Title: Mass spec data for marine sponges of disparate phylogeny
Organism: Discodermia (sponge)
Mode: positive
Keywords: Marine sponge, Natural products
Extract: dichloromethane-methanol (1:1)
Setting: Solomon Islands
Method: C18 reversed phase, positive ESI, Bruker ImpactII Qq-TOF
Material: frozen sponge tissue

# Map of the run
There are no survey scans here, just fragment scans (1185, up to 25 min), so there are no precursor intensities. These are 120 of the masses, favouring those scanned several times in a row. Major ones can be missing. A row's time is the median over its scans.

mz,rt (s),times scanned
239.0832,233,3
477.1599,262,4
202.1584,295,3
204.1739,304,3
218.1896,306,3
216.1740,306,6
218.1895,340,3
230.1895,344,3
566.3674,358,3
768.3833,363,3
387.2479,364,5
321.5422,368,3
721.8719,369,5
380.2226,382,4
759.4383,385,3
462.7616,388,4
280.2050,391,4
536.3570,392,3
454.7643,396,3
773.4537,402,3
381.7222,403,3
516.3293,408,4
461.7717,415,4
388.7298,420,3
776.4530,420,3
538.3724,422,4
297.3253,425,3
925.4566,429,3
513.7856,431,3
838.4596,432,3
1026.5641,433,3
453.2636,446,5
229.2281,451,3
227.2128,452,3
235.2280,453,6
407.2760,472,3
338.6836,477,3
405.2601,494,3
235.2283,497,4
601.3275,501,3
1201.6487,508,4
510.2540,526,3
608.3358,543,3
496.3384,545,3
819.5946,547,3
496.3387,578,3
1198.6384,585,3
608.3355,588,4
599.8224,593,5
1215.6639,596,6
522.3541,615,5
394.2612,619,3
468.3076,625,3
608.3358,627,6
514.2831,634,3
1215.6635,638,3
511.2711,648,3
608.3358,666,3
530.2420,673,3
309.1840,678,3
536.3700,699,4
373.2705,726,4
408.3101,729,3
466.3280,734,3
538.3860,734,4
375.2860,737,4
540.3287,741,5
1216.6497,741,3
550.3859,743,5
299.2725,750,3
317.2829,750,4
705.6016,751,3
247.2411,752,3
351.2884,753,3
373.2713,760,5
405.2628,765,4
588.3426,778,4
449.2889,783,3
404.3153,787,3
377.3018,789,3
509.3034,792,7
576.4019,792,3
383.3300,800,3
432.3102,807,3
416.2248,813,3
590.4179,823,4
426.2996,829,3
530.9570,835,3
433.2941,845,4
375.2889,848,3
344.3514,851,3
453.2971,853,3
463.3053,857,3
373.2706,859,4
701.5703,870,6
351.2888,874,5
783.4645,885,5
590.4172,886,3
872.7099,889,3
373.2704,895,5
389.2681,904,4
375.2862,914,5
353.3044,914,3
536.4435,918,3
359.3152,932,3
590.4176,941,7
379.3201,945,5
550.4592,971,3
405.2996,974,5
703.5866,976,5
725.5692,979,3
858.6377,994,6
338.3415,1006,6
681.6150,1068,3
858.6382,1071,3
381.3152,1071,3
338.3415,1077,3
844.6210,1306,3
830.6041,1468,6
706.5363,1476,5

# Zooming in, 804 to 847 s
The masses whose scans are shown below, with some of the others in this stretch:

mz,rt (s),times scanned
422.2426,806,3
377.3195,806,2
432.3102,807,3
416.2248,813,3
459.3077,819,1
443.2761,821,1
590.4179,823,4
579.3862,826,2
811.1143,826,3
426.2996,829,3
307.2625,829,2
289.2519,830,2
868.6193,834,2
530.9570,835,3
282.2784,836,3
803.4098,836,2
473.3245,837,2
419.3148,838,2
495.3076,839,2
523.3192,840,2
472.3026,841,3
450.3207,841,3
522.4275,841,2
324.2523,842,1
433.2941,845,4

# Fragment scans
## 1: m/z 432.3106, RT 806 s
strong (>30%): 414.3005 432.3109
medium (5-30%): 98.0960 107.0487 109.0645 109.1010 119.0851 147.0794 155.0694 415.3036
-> Ion formula C26H42NO4+; adduct and structure open. (p = 1.00).
Annotated peaks: 432.3109 C26H42NO4+ precursor; 155.0694 C8H11O3+; 147.0794 C10H11O+; 119.0851 C9H11+; 109.1010 C8H13+; 109.0645 C7H9O+; 107.0487 C7H7O+; 98.0960 C6H12N+

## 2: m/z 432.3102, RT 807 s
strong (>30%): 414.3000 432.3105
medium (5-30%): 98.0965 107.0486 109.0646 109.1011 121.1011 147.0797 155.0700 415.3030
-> Ion formula C26H42NO4+; adduct and structure open. (p = 0.99).
Annotated peaks: 432.3105 C26H42NO4+ precursor; 414.3000 C26H40NO3+; 155.0700 C8H11O3+; 147.0797 C10H11O+; 121.1011 C9H13+; 109.1011 C8H13+; 109.0646 C7H9O+; 107.0486 C7H7O+; 98.0965 C6H12N+

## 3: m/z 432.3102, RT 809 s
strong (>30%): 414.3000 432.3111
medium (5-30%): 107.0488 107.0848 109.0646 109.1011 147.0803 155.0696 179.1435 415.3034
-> Ion formula C26H42NO4+; adduct and structure open. (p = 1.00).
Annotated peaks: 432.3111 C26H42NO4+ precursor; 414.3000 C26H40NO3+; 155.0696 C8H11O3+; 147.0803 C10H11O+; 109.1011 C8H13+; 109.0646 C7H9O+; 107.0848 C8H11+; 107.0488 C7H7O+

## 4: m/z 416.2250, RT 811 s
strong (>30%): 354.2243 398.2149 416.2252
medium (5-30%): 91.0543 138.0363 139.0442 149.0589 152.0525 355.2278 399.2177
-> Ion C24H34NO3S+, likely [M+H]+ of C24H33NO3S; structure open. (p = 0.94).
Annotated peaks: 416.2252 C24H34NO3S+ precursor; 398.2149 C24H32NO2S+; 354.2243 C23H32NS+; 152.0525 C8H10NS+; 149.0589 C9H9O2+; 138.0363 C7H8NS+; 91.0543 C7H7+

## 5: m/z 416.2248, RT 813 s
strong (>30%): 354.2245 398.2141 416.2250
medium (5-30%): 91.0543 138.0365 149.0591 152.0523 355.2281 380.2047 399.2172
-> Ion C24H34NO3S+, likely [M+H]+ of C24H33NO3S; structure open. (p = 0.93).
Annotated peaks: 416.2250 C24H34NO3S+ precursor; 398.2141 C24H32NO2S+; 354.2245 C23H32NS+; 152.0523 C8H10NS+; 149.0591 C9H9O2+; 138.0365 C7H8NS+; 91.0543 C7H7+

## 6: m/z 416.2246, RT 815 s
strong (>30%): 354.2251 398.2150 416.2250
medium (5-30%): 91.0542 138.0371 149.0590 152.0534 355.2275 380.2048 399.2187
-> Ion formula C24H34NO3S+; adduct and structure open.

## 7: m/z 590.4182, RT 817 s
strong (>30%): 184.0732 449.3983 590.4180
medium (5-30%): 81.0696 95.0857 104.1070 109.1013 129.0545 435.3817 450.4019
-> Ion formula C31H61NO7P+; adduct and structure open. (p = 0.95).
Annotated peaks: 590.4180 C31H61NO7P+ precursor; 449.3983 C29H53O3+; 435.3817 C28H51O3+; 184.0732 C5H15NO4P+; 129.0545 C6H9O3+; 109.1013 C8H13+; 104.1070 C5H14NO+; 95.0857 C7H11+; 81.0696 C6H9+

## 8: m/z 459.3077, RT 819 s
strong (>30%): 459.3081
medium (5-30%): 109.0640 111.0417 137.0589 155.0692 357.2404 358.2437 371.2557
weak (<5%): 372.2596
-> Fragments with one fitting formula: 109.0640 C7H9O+. Tentative formulas, best first: C26H44NaO5+, score 0.35.

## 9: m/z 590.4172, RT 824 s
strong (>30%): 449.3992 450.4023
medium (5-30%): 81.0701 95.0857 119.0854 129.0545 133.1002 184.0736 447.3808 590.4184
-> Ion formula C31H61NO7P+; adduct and structure open. (p = 0.95). Class: Glycerophospholipids.
Annotated peaks: 590.4184 C31H61NO7P+ precursor; 447.3808 C29H51O3+; 133.1002 C10H13+; 129.0545 C6H9O3+; 119.0854 C9H11+; 95.0857 C7H11+; 81.0701 C6H9+

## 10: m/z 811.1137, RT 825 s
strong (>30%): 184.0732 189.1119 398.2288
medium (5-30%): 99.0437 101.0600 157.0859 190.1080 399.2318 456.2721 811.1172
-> Fragments with one fitting formula: 157.0859 C8H13O3+, 101.0600 C5H9O2+, 99.0437 C5H7O2+.

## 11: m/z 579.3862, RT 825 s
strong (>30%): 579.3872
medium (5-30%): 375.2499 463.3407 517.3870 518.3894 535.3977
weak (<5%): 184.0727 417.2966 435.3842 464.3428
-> Tentative formulas, best first: C27H56N4O7P+, score 0.22.

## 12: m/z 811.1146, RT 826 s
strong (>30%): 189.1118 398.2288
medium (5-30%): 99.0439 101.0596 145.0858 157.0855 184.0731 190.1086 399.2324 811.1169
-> Fragments with one fitting formula: 157.0855 C8H13O3+, 145.0858 C7H13O3+, 101.0596 C5H9O2+, 99.0439 C5H7O2+.

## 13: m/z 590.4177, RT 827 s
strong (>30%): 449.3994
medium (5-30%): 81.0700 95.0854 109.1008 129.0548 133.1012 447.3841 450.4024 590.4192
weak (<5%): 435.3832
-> Ion formula C31H61NO7P+; adduct and structure open.

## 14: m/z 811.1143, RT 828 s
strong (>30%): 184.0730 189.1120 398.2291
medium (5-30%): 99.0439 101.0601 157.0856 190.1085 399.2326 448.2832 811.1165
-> Fragments with one fitting formula: 157.0856 C8H13O3+, 99.0439 C5H7O2+.

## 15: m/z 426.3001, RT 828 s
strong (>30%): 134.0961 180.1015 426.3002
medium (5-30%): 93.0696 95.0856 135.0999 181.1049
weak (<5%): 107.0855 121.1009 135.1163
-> Ion C27H40NO3+, likely [M+H]+ of C27H39NO3; structure open. (p = 0.90).
Annotated peaks: 426.3002 C27H40NO3+ precursor; 180.1015 C10H14NO2+; 135.1163 C10H15+; 134.0961 C9H12N+; 121.1009 C9H13+; 107.0855 C8H11+; 95.0856 C7H11+; 93.0696 C7H9+
Ranked candidates for C27H39NO3 [M+H]+: 0.44 Spongidepsin, C#CCCCC1CC(C)CCC(C)CC(C)C(=O)N(C)C(Cc2ccccc2)C(=O)O1; 0.56 not listed

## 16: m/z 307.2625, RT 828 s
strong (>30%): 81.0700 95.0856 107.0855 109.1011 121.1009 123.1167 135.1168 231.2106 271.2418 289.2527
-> Ion formula C20H35O2+; adduct and structure open. (p = 1.00).
Annotated peaks: 271.2418 C20H31+; 231.2106 C17H27+; 135.1168 C10H15+; 123.1167 C9H15+; 121.1009 C9H13+; 109.1011 C8H13+; 107.0855 C8H11+; 95.0856 C7H11+; 81.0700 C6H9+

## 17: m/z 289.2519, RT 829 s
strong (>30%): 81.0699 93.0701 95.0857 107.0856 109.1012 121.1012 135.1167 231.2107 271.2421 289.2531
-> Ion formula C20H33O+; adduct and structure open. (p = 1.00).
Annotated peaks: 289.2531 C20H33O+ precursor; 231.2107 C17H27+; 135.1167 C10H15+; 121.1012 C9H13+; 109.1012 C8H13+; 107.0856 C8H11+; 95.0857 C7H11+; 93.0701 C7H9+; 81.0699 C6H9+

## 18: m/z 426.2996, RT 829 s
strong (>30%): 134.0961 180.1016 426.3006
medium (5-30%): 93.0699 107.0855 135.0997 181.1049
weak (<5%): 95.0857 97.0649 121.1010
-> Ion C27H40NO3+, likely [M+H]+ of C27H39NO3; structure open. (p = 0.90).
Annotated peaks: 426.3006 C27H40NO3+ precursor; 180.1016 C10H14NO2+; 134.0961 C9H12N+; 121.1010 C9H13+; 107.0855 C8H11+; 95.0857 C7H11+; 93.0699 C7H9+
Ranked candidates for C27H39NO3 [M+H]+: 0.44 Spongidepsin, C#CCCCC1CC(C)CCC(C)CC(C)C(=O)N(C)C(Cc2ccccc2)C(=O)O1; 0.56 not listed

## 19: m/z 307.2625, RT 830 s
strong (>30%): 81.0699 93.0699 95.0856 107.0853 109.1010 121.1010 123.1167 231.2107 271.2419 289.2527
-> Ion formula C20H35O2+; adduct and structure open. (p = 1.00).
Annotated peaks: 289.2527 C20H33O+; 271.2419 C20H31+; 231.2107 C17H27+; 123.1167 C9H15+; 121.1010 C9H13+; 109.1010 C8H13+; 107.0853 C8H11+; 95.0856 C7H11+; 93.0699 C7H9+; 81.0699 C6H9+

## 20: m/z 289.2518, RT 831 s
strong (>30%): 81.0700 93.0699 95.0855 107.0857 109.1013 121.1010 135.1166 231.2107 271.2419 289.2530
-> Ion formula C20H33O+; adduct and structure open. (p = 1.00). Class: Prenol lipids.
Annotated peaks: 289.2530 C20H33O+ precursor; 271.2419 C20H31+; 231.2107 C17H27+; 135.1166 C10H15+; 121.1010 C9H13+; 109.1013 C8H13+; 107.0857 C8H11+; 95.0855 C7H11+; 93.0699 C7H9+; 81.0700 C6H9+

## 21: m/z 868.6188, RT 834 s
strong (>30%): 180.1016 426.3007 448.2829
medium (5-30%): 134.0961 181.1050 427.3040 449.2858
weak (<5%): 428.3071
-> Ion C54H82N3O6+, likely [2M+NH4]+ of C27H39NO3; structure open. Another ion of the same compound would help confirm this. (p = 0.73).
Annotated peaks: 448.2829 C29H38NO3+; 426.3007 C30H38N2+•; 180.1016 C10H14NO2+; 134.0961 C9H12N+

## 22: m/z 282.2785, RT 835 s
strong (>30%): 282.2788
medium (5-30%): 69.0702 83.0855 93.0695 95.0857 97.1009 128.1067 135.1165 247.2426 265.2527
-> Ion formula C18H36NO+; adduct and structure open. (p = 1.00). Class: Fatty Acyls.
Annotated peaks: 282.2788 C18H36NO+ precursor; 135.1165 C10H15+; 128.1067 C7H14NO+; 97.1009 C7H13+; 95.0857 C7H11+; 93.0695 C7H9+; 83.0855 C6H11+; 69.0702 C5H9+

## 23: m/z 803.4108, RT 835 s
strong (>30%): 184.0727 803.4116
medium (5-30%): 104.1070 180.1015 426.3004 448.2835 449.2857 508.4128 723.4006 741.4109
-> Fragments with one fitting formula: 104.1070 C5H14NO+. Possible markers: 104.1070 (choline).

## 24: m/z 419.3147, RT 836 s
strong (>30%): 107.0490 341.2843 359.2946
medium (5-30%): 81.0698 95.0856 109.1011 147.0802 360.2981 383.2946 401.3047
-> Ion formula C26H43O4+; adduct and structure open. (p = 1.00).
Annotated peaks: 401.3047 C26H41O3+; 147.0802 C10H11O+; 109.1011 C8H13+; 107.0490 C7H7O+; 95.0856 C7H11+; 81.0698 C6H9+

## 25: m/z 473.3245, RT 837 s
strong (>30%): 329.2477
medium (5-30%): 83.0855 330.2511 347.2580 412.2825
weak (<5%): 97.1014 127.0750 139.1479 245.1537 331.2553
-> Tentative composition C29H45O5+.

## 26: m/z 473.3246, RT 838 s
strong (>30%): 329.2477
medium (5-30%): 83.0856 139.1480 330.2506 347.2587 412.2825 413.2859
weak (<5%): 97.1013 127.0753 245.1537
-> Tentative composition C29H45O5+.

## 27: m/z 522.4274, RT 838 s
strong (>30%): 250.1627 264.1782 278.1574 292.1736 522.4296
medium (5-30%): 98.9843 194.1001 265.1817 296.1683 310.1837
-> No confident match or formula.

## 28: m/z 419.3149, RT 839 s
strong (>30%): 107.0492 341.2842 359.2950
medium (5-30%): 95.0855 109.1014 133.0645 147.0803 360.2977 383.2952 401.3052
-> Ion formula C26H43O4+; adduct and structure open.

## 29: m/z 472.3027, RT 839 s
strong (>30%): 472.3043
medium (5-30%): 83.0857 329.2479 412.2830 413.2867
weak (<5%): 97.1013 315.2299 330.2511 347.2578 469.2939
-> Ion C26H43NNaO5+, likely [M+Na]+ of C26H43NO5; structure open. A better scan would help confirm this. (p = 0.91).
Annotated peaks: 472.3043 C26H43NNaO5+ precursor; 412.2830 C26H38NO3+; 347.2578 C22H35O3+; 315.2299 C21H31O2+; 97.1013 C7H13+; 83.0857 C6H11+

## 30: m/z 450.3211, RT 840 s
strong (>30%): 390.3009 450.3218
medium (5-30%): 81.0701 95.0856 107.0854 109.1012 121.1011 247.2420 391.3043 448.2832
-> Comes out with scan 29, and together they fit one molecule, C26H43NO5, as [M+Na]+ there and [M+H]+ here. The ion is then C26H44NO5+.

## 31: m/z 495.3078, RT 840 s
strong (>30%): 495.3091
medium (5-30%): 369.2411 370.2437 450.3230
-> Tentative composition C29H44NaO5+. Another ion of the same compound would help confirm this. (p = 0.77).
Annotated peaks: 495.3091 C29H44NaO5+ precursor; 369.2411 C24H33O3+

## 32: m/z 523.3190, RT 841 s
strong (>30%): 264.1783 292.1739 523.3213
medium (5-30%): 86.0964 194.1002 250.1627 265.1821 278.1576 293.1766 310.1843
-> Fragments with one fitting formula: 86.0964 C5H12N+.

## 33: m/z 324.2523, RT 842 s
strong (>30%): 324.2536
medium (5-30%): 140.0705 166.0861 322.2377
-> Tentative composition C19H34NO3+. (p = 0.76).
Annotated peaks: 324.2536 C19H34NO3+ precursor; 166.0861 C9H12NO2+; 140.0705 C7H10NO2+

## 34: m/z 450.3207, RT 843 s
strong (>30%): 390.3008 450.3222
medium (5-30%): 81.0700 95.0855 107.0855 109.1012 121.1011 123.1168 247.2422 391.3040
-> Comes out with scan 29, and together they fit one molecule, C26H43NO5, as [M+Na]+ there and [M+H]+ here. The ion is then C26H44NO5+.

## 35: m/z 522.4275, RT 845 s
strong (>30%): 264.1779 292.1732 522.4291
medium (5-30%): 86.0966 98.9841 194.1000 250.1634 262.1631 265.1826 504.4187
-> Fragments with one fitting formula: 86.0966 C5H12N+. Possible markers: 86.0966 (leucine or isoleucine immonium).

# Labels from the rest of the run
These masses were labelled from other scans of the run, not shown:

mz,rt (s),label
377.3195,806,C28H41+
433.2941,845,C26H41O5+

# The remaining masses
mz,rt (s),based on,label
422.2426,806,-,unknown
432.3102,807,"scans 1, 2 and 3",C26H42NO4+
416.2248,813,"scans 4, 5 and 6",probably C24H33NO3S [M+H]+
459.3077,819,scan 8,unknown
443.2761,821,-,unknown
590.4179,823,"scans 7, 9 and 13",C31H61NO7P+
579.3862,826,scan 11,unknown
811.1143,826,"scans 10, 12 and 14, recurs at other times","unknown (perhaps background, or a peak's tail)"
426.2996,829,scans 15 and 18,probably C27H39NO3 [M+H]+
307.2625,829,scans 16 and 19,C20H35O2+
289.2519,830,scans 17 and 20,C20H33O+
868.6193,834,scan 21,probably C27H39NO3 [2M+NH4]+
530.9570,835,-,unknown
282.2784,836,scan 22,C18H36NO+
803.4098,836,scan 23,unknown
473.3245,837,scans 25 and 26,tentatively C29H45O5+
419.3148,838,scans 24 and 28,C26H43O4+
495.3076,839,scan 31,tentatively C29H44NaO5+
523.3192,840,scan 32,unknown
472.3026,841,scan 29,probably C26H43NO5 [M+Na]+
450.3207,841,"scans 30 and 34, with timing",probably [M+H]+ of the molecule that gives 472.3026 (C26H43NO5)
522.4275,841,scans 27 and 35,unknown
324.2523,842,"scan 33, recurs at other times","tentatively C19H34NO3+ (perhaps background, or a peak's tail)"

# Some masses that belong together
- At 841 s, 2 masses probably come from one molecule, C26H43NO5: 472.3026 [M+Na]+ and 450.3207 [M+H]+.